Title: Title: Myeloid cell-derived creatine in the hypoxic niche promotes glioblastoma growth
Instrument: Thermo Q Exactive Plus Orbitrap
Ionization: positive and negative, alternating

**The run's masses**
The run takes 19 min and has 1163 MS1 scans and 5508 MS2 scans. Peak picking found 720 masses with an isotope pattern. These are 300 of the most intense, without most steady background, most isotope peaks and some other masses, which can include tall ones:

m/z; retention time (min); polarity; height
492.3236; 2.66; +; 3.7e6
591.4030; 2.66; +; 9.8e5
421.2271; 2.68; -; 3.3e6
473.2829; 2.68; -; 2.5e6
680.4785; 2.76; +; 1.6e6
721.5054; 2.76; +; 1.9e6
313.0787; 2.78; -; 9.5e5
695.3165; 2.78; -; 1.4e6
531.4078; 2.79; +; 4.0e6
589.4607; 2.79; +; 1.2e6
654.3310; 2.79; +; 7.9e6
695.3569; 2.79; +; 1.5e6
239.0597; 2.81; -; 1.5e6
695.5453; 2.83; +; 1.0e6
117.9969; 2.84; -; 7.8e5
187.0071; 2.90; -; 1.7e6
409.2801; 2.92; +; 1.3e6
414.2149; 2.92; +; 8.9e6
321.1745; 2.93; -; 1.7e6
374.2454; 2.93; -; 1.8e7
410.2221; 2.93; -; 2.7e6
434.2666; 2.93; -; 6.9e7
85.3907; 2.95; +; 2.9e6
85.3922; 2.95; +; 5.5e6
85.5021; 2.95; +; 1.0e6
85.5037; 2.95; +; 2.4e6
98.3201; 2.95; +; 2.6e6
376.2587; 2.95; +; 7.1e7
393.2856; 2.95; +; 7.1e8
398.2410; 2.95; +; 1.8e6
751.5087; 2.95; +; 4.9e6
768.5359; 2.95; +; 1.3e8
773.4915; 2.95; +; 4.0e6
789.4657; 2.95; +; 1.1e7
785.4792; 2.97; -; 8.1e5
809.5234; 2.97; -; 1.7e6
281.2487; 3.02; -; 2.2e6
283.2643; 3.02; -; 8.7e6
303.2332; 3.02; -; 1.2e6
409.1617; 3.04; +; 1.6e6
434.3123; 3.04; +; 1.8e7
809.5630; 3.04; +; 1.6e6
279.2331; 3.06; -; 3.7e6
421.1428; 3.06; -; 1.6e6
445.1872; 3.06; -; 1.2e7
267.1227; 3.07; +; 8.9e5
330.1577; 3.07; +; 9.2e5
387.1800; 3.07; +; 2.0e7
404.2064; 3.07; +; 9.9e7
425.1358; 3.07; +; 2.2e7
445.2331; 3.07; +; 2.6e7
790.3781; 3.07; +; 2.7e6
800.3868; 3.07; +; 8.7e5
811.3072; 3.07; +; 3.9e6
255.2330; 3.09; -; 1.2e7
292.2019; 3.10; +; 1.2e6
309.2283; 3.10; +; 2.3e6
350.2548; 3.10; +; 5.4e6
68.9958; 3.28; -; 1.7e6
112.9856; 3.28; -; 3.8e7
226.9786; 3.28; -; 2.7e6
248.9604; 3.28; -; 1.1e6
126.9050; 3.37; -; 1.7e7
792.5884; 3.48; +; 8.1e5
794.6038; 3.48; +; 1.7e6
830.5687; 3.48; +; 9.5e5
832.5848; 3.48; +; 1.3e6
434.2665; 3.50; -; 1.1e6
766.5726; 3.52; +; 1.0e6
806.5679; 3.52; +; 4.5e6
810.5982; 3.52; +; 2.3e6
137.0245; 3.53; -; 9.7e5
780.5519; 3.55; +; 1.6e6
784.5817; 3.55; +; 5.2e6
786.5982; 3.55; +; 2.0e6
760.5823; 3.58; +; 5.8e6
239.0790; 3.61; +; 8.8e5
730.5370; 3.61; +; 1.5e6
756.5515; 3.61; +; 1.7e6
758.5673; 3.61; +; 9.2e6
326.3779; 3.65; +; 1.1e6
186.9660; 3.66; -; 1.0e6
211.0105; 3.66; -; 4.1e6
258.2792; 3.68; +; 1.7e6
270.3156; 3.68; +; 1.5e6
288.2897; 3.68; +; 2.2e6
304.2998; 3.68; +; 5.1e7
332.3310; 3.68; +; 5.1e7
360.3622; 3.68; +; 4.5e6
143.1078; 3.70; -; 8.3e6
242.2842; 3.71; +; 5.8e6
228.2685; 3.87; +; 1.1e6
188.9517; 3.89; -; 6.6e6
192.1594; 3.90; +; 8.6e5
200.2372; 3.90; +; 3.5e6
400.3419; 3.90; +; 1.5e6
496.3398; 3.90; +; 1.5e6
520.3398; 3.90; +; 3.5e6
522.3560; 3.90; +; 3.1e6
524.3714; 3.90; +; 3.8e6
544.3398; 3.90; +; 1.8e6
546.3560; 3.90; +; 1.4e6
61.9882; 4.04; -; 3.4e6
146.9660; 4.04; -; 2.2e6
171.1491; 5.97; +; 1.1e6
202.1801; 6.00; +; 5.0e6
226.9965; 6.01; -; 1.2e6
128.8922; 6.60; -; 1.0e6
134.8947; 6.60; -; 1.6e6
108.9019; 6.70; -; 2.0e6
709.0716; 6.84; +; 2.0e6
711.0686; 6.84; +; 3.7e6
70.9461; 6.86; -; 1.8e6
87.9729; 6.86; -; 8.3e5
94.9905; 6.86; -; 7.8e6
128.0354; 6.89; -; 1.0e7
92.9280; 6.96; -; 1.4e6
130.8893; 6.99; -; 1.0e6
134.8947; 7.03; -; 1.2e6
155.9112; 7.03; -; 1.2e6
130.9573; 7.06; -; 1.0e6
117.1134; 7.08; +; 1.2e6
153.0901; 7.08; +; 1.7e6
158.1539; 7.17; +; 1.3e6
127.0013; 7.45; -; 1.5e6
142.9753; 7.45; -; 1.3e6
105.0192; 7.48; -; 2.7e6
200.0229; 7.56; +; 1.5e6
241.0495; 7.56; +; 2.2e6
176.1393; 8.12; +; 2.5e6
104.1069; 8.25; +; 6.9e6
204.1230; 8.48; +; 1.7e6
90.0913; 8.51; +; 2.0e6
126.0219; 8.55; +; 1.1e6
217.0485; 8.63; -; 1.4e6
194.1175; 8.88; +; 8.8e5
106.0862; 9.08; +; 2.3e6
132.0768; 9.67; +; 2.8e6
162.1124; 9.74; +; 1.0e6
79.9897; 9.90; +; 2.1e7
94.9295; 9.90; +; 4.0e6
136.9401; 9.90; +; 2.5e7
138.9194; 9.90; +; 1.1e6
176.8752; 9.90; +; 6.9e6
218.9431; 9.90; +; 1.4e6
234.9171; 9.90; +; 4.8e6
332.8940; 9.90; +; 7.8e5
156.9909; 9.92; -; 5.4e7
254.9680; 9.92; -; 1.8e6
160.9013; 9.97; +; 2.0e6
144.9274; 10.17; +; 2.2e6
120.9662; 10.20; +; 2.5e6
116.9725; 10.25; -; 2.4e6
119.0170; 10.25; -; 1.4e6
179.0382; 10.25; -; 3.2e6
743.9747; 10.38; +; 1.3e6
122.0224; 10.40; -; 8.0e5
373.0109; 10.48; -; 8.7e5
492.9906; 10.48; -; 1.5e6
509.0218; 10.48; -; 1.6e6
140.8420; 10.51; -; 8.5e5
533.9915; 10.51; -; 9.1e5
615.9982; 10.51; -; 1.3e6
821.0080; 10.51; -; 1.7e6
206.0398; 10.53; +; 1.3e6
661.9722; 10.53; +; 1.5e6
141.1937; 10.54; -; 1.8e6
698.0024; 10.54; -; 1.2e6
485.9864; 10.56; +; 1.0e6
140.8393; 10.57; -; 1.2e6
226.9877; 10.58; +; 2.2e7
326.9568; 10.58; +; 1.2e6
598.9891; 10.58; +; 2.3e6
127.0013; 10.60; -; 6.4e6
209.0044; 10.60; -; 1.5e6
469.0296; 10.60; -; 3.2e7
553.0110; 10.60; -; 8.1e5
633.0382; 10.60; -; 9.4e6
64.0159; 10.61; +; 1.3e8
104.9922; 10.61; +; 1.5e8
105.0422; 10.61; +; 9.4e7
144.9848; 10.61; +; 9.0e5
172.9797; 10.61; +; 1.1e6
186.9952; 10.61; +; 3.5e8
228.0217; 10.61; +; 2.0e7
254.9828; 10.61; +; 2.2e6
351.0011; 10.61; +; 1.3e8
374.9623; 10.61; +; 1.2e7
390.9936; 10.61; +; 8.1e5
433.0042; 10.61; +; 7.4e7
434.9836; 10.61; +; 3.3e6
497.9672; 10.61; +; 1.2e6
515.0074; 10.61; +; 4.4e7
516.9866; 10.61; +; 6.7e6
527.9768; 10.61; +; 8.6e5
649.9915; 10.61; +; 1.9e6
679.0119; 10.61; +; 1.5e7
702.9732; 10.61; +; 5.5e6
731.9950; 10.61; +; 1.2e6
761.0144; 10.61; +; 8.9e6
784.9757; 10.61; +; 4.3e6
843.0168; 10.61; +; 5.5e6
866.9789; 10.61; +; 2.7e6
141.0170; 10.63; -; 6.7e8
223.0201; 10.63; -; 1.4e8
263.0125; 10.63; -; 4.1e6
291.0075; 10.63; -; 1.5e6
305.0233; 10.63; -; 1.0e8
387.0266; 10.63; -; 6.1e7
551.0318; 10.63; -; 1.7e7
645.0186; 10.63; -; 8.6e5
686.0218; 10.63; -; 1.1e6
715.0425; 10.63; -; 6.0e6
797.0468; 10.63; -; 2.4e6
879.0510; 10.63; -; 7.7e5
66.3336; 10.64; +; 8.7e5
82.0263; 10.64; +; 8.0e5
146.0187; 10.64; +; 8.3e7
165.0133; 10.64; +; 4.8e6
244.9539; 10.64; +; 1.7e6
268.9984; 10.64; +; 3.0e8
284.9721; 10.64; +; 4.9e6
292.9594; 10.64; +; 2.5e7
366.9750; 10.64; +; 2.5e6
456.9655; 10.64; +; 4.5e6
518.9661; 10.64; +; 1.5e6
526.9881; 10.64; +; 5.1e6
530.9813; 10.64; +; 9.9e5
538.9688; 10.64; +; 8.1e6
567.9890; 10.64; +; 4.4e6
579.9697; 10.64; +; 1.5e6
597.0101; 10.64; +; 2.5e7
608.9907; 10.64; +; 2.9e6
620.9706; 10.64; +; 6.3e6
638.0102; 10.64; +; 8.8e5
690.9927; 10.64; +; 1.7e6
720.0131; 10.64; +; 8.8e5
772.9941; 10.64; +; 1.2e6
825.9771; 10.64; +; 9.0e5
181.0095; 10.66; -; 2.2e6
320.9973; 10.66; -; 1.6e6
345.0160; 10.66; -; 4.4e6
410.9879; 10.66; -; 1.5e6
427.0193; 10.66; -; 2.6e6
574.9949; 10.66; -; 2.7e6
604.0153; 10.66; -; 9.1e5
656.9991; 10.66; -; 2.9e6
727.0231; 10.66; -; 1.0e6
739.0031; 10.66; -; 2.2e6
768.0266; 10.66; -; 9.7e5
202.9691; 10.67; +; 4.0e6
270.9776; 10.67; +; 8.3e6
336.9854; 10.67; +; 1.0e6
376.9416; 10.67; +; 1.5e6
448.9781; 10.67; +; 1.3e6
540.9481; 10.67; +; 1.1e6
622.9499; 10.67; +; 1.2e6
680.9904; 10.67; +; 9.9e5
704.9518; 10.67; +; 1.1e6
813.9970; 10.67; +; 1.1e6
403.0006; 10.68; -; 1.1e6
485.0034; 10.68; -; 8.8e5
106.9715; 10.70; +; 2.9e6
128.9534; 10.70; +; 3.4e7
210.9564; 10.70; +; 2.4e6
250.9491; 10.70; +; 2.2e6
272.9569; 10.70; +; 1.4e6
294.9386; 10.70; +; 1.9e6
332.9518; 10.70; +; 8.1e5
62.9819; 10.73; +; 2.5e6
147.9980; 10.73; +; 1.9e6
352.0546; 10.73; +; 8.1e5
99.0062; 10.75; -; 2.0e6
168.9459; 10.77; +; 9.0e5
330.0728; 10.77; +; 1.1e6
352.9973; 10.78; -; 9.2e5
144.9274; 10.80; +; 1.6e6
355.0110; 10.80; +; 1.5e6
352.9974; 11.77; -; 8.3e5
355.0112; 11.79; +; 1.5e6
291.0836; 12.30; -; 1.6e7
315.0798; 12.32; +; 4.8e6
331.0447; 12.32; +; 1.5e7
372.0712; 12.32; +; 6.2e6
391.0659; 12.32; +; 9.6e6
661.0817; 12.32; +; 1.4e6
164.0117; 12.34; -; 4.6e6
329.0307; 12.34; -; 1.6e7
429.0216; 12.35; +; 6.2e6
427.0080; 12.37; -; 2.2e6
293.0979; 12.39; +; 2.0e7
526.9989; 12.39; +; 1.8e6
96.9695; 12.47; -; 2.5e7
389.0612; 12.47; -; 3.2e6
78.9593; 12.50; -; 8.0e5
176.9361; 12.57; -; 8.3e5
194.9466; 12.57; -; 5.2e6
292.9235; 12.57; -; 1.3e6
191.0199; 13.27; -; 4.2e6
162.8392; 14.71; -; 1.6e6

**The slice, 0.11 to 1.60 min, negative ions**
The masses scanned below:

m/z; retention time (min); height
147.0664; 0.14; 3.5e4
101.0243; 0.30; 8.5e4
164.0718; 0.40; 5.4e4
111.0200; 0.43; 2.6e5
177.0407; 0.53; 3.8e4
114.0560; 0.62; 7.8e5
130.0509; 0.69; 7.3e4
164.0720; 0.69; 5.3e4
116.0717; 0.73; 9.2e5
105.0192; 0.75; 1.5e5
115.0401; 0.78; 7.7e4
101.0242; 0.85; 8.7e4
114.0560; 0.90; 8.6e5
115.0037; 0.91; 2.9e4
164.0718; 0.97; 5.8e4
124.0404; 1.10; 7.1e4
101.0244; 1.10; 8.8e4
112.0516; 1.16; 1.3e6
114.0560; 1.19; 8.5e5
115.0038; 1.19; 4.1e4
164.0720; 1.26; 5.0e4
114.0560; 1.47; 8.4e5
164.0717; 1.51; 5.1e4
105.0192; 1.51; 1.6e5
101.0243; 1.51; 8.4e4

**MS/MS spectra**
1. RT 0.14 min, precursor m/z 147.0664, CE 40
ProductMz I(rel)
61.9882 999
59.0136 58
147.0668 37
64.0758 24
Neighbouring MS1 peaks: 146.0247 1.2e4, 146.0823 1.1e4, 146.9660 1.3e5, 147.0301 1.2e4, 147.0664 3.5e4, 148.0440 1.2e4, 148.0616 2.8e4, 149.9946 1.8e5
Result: Tentative composition C6H11O4-. Some main peaks are unassigned, so the spectrum may be mixed. The spectrum may be mixed.

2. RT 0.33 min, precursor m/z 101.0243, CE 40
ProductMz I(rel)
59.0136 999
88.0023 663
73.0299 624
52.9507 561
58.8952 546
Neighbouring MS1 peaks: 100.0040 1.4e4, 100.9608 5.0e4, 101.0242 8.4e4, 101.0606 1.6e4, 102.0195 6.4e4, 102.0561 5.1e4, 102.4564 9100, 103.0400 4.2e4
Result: Likely formula C4H6O3 ([M-H]-, ion C4H5O3-). Some main peaks are unassigned, so the spectrum may be mixed.

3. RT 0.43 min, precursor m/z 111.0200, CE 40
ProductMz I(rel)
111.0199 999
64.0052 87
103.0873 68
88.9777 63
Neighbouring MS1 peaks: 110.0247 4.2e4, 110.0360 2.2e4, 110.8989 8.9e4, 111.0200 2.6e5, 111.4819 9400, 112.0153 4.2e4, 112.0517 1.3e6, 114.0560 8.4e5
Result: Tentative composition C4H3N2O2-.

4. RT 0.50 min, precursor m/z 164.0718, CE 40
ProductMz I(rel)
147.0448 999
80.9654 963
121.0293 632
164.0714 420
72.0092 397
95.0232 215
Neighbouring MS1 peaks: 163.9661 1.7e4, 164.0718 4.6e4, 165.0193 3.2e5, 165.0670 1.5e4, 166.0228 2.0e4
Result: Likely Phenylalanine, NC(Cc1ccccc1)C(=O)O or a close isomer (C9H11NO2, [M-H]-).
Chance of each structure for C9H11NO2 [M-H]-: Phenylalanine, NC(Cc1ccccc1)C(=O)O (46%); none of these (54%)
Peak formulas, by exact mass: 164.0714 C9H10NO2- (precursor); 147.0448 C9H7O2-; 121.0293 C7H5O2-; 72.0092 C2H2NO2-

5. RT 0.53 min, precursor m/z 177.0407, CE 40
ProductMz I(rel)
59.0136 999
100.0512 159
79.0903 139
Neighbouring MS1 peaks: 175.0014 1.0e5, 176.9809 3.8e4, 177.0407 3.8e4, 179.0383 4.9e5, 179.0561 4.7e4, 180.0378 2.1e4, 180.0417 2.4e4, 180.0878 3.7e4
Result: Tentative composition C6H9O6-. The spectrum may be mixed.
Peak formulas, by exact mass: 59.0136 C2H3O2-

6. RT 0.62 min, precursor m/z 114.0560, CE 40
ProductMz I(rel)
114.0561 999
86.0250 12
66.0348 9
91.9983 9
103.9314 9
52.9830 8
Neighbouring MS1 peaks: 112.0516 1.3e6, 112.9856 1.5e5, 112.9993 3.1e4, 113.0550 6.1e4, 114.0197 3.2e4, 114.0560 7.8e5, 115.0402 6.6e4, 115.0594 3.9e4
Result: Likely formula C5H9NO2 ([M-H]-, ion C5H8NO2-).

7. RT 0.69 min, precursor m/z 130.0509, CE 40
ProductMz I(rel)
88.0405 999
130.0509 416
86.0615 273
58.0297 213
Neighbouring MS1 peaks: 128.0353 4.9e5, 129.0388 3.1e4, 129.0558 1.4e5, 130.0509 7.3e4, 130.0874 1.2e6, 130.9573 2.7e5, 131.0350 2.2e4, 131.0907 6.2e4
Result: [M-H]- of C5H9NO3; a weak lead is N-acetylalanine, CC(=O)NC(C)C(=O)O or something close to it. The spectrum may be mixed.
Chance of each structure for C5H9NO3 [M-H]-: N-acetylalanine, CC(=O)NC(C)C(=O)O (26%); N-Acetyl-beta-alanine, CC(=O)NCCC(=O)O (17%); none of these (57%)
Peak formulas, by exact mass: 130.0509 C5H8NO3- (precursor); 88.0405 C3H6NO2-; 86.0615 C4H8NO-; 58.0297 C2H4NO-

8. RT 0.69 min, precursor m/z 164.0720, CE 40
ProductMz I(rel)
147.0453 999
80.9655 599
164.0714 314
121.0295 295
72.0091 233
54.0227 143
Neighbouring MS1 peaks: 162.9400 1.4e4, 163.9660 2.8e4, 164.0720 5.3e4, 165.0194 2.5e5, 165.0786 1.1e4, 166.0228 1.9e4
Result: Likely Phenylalanine, NC(Cc1ccccc1)C(=O)O or a close isomer (C9H11NO2, [M-H]-).
Chance of each structure for C9H11NO2 [M-H]-: Phenylalanine, NC(Cc1ccccc1)C(=O)O (45%); none of these (55%)
Peak formulas, by exact mass: 164.0714 C9H10NO2- (precursor); 147.0453 C9H7O2-; 121.0295 C7H5O2-; 72.0091 C2H2NO2-

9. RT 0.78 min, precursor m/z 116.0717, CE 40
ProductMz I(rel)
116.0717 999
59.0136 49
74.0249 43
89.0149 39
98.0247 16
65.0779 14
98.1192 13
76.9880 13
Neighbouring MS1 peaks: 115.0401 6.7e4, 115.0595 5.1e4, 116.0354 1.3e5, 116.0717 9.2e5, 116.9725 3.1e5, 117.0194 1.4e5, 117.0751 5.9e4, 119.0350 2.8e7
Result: Composition C5H10NO2-; not identified further. This scan alone may not settle the call.

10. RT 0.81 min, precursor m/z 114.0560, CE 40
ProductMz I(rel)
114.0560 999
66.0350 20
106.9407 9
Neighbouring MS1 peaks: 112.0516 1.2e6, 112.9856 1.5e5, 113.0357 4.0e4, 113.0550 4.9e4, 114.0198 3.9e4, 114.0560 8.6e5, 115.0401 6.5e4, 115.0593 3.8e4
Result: Likely formula C5H9NO2 ([M-H]-, ion C5H8NO2-). This scan alone may not settle the call.
Peak formulas, by exact mass: 114.0560 C5H8NO2- (precursor); 66.0350 C4H4N-

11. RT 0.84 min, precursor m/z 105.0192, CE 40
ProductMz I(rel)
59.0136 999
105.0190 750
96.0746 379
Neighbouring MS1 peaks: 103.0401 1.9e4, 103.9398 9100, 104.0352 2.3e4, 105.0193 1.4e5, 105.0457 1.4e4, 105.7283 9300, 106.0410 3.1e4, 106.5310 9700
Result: Composition C3H5O4-; not identified further. This scan alone may not settle the call.
Peak formulas, by exact mass: 105.0190 C3H5O4- (precursor); 59.0136 C2H3O2-

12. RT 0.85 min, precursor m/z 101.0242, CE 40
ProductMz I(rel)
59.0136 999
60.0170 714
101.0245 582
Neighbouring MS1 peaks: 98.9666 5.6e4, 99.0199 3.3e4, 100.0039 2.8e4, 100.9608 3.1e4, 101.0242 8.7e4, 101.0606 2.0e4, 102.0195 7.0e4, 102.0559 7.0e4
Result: Likely formula C4H6O3 ([M-H]-, ion C4H5O3-).
Chance of each structure for C4H6O3 [M-H]-: Acetic anhydride, CC(=O)OC(C)=O (14%); none of these (86%)
Peak formulas, by exact mass: 101.0245 C4H5O3- (precursor); 59.0136 C2H3O2-

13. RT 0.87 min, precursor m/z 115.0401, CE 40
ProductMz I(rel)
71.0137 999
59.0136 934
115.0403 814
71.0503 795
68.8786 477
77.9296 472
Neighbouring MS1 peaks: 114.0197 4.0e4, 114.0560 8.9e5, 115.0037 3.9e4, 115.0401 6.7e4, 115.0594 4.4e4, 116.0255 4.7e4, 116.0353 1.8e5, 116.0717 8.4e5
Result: Likely formula C5H8O3 ([M-H]-, ion C5H7O3-). The spectrum may be mixed.
Chance of each structure for C5H8O3 [M-H]-: 5-oxopentanoate, O=CCCCC(=O)O (36%); 2,3-dimethyloxirane-2-carboxylic acid, CC1OC1(C)C(=O)O (5%); 2-(3-methyloxiran-2-yl)acetic acid, CC1OC1CC(=O)O (in silico) (4%); 2-Oxopentanoic acid, CCCC(=O)C(=O)O (3%); none of these (52%)
Peak formulas, by exact mass: 115.0403 C5H7O3- (precursor); 71.0503 C4H7O-; 71.0137 C3H3O2-; 59.0136 C2H3O2-

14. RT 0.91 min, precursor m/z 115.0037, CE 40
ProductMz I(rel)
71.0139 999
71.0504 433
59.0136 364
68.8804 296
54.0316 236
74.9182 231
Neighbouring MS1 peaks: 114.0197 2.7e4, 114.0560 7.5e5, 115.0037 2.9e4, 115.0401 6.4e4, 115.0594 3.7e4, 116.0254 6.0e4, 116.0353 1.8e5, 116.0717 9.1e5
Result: Neutral losses: CO2 to 71.0139. Fragments with one fitting formula: 71.0139 C3H3O2-, 59.0136 C2H3O2-. The spectrum may be mixed.

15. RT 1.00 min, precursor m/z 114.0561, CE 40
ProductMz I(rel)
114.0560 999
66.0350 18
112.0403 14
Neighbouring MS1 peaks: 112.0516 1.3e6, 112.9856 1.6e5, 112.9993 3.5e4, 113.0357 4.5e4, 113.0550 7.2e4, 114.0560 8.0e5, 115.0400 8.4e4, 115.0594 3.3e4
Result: Likely formula C5H9NO2 ([M-H]-, ion C5H8NO2-). This scan alone may not settle the call.
Peak formulas, by exact mass: 114.0560 C5H8NO2- (precursor); 66.0350 C4H4N-

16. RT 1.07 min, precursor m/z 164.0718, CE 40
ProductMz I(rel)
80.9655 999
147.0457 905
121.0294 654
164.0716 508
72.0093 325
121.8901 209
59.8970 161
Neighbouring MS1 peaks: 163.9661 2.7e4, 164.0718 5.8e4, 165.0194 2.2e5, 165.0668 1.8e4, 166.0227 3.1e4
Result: Composition C9H10NO2-; not identified further.
Peak formulas, by exact mass: 164.0716 C9H10NO2- (precursor); 147.0457 C9H7O2-; 121.0294 C7H5O2-; 72.0093 C2H2NO2-

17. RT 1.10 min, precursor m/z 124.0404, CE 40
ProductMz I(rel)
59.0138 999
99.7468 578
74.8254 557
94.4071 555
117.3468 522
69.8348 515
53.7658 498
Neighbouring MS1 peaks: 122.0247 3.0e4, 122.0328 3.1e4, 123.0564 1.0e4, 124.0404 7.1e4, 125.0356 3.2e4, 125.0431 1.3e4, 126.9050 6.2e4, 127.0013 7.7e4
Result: Tentative composition C6H6NO2-. This scan alone may not settle the call. Some main peaks are unassigned, so the spectrum may be mixed.

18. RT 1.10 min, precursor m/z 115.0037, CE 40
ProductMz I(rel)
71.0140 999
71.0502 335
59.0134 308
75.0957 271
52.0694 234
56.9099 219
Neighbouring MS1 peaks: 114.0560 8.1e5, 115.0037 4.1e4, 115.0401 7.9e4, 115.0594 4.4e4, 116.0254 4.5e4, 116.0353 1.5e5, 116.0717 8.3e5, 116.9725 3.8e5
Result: Composition C4H3O4-; not identified further. This scan alone may not settle the call. The spectrum may be mixed.
Peak formulas, by exact mass: 71.0140 C3H3O2-; 59.0134 C2H3O2-

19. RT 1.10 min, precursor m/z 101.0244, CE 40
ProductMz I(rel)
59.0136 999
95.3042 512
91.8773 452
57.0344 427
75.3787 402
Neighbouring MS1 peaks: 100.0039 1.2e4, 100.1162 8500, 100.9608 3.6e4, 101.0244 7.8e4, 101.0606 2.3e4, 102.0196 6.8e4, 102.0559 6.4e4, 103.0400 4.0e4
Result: Likely formula C4H6O3 ([M-H]-, ion C4H5O3-).
Chance of each structure for C4H6O3 [M-H]-: 3,3-dihydroxycyclobutan-1-one, O=C1CC(O)(O)C1 (20%); 4-hydroxy-4-methyloxetan-2-one, CC1(O)CC(=O)O1 (7%); 3-hydroxybut-3-enoic Acid, C=C(O)CC(=O)O (7%); Acetic anhydride, CC(=O)OC(C)=O (4%); none of these (62%)
Peak formulas, by exact mass: 59.0136 C2H3O2-; 57.0344 C3H5O-

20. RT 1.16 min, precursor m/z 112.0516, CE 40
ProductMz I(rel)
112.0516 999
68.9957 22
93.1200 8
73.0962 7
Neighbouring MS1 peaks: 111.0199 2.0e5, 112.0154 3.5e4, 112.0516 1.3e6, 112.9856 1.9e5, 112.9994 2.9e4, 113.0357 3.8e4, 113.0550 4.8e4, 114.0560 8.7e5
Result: Tentative composition C4H6N3O-.

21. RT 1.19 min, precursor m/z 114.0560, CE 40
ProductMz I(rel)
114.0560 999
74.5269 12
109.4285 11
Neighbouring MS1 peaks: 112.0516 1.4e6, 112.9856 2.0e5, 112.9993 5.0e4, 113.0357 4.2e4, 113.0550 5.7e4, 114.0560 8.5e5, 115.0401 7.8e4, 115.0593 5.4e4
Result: Composition C5H8NO2-; not identified further. This scan alone may not settle the call.

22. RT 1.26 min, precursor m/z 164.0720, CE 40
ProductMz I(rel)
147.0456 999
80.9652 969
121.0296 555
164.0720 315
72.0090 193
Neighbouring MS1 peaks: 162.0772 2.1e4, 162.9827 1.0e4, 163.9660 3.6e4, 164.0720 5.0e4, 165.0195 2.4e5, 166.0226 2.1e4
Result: Likely Phenylalanine, NC(Cc1ccccc1)C(=O)O or a close isomer (C9H11NO2, [M-H]-).
Chance of each structure for C9H11NO2 [M-H]-: Phenylalanine, NC(Cc1ccccc1)C(=O)O (46%); none of these (54%)
Peak formulas, by exact mass: 164.0720 C9H10NO2- (precursor); 147.0456 C9H7O2-; 121.0296 C7H5O2-; 72.0090 C2H2NO2-

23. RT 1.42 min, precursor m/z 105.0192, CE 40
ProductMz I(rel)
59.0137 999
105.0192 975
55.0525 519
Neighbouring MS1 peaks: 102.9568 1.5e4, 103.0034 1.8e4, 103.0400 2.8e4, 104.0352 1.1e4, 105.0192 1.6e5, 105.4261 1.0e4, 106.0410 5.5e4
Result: Composition C3H5O4-; not identified further. This scan alone may not settle the call.
Peak formulas, by exact mass: 105.0192 C3H5O4- (precursor); 59.0137 C2H3O2-

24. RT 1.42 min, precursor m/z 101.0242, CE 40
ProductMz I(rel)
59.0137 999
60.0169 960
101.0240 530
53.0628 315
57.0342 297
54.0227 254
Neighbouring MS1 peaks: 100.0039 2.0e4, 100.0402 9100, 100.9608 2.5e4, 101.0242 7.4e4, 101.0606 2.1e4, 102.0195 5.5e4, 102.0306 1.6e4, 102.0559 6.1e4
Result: Likely formula C4H6O3 ([M-H]-, ion C4H5O3-).

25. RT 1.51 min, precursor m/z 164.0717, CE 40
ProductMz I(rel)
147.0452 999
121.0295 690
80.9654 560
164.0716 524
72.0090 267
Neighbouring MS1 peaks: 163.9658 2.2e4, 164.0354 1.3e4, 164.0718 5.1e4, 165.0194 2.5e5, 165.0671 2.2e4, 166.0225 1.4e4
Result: Likely Phenylalanine, NC(Cc1ccccc1)C(=O)O or a close isomer (C9H11NO2, [M-H]-).
Chance of each structure for C9H11NO2 [M-H]-: Phenylalanine, NC(Cc1ccccc1)C(=O)O (47%); none of these (53%)
Peak formulas, by exact mass: 164.0716 C9H10NO2- (precursor); 147.0452 C9H7O2-; 121.0295 C7H5O2-; 72.0090 C2H2NO2-

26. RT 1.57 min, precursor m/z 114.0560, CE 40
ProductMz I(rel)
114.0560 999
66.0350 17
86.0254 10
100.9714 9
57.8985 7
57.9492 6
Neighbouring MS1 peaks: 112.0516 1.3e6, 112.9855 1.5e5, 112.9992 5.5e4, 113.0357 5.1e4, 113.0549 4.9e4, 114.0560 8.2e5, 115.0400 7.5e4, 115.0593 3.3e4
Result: Likely formula C5H9NO2 ([M-H]-, ion C5H8NO2-).
Chance of each structure for C5H9NO2 [M-H]-: Pleurocybellaziridin, CC1(C)NC1C(=O)O (8%); N-hydroxycyclobutanecarboxamide, O=C(NO)C1CCC1 (5%); N-Allylglycine, C=CCNCC(=O)O (4%); none of these (83%)
Peak formulas, by exact mass: 114.0560 C5H8NO2- (precursor); 86.0254 C3H4NO2-; 66.0350 C4H4N-

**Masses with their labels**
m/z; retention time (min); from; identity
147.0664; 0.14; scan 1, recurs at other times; tentatively C6H11O4- (the spectrum may be mixed) (perhaps background, or a peak's tail)
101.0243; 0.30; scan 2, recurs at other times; probably C4H6O3 [M-H]- (the spectrum may be mixed) (perhaps background, or a peak's tail)
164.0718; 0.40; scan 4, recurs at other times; likely Phenylalanine or an isomer, C9H11NO2 [M-H]- (perhaps background, or a peak's tail)
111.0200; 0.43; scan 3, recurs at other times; tentatively C4H3N2O2- (perhaps background, or a peak's tail)
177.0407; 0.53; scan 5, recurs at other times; tentatively C6H9O6- (the spectrum may be mixed) (perhaps background, or a peak's tail)
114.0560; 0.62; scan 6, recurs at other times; probably C5H9NO2 [M-H]- (perhaps background, or a peak's tail)
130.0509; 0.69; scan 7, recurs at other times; tentatively N-acetylalanine or an isomer, C5H9NO3 [M-H]- (the spectrum may be mixed) (perhaps background, or a peak's tail)
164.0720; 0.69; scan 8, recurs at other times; likely Phenylalanine or an isomer, C9H11NO2 [M-H]- (perhaps background, or a peak's tail)
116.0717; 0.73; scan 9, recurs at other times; probably C5H10NO2- (perhaps background, or a peak's tail)
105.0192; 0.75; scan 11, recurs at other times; probably C3H5O4- (perhaps background, or a peak's tail)
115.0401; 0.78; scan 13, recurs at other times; probably C5H8O3 [M-H]- (the spectrum may be mixed) (perhaps background, or a peak's tail)
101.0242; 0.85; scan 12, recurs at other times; probably C4H6O3 [M-H]- (perhaps background, or a peak's tail)
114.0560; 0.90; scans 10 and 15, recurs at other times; probably C5H9NO2 [M-H]- (perhaps background, or a peak's tail)
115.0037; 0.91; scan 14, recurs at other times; no label (perhaps background, or a peak's tail)
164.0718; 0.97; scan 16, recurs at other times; C9H10NO2- (perhaps background, or a peak's tail)
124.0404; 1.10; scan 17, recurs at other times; tentatively C6H6NO2- (the spectrum may be mixed) (perhaps background, or a peak's tail)
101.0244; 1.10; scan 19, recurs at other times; probably C4H6O3 [M-H]- (perhaps background, or a peak's tail)
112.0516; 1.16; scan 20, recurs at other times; tentatively C4H6N3O- (perhaps background, or a peak's tail)
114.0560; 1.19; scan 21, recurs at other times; probably C5H8NO2- (perhaps background, or a peak's tail)
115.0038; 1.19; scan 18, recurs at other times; probably C4H3O4- (the spectrum may be mixed) (perhaps background, or a peak's tail)
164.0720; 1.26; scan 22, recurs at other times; likely Phenylalanine or an isomer, C9H11NO2 [M-H]- (perhaps background, or a peak's tail)
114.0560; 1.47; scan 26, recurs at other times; probably C5H9NO2 [M-H]- (perhaps background, or a peak's tail)
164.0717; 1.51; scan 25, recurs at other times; likely Phenylalanine or an isomer, C9H11NO2 [M-H]- (perhaps background, or a peak's tail)
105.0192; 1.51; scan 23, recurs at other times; probably C3H5O4- (perhaps background, or a peak's tail)
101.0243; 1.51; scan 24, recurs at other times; probably C4H6O3 [M-H]- (perhaps background, or a peak's tail)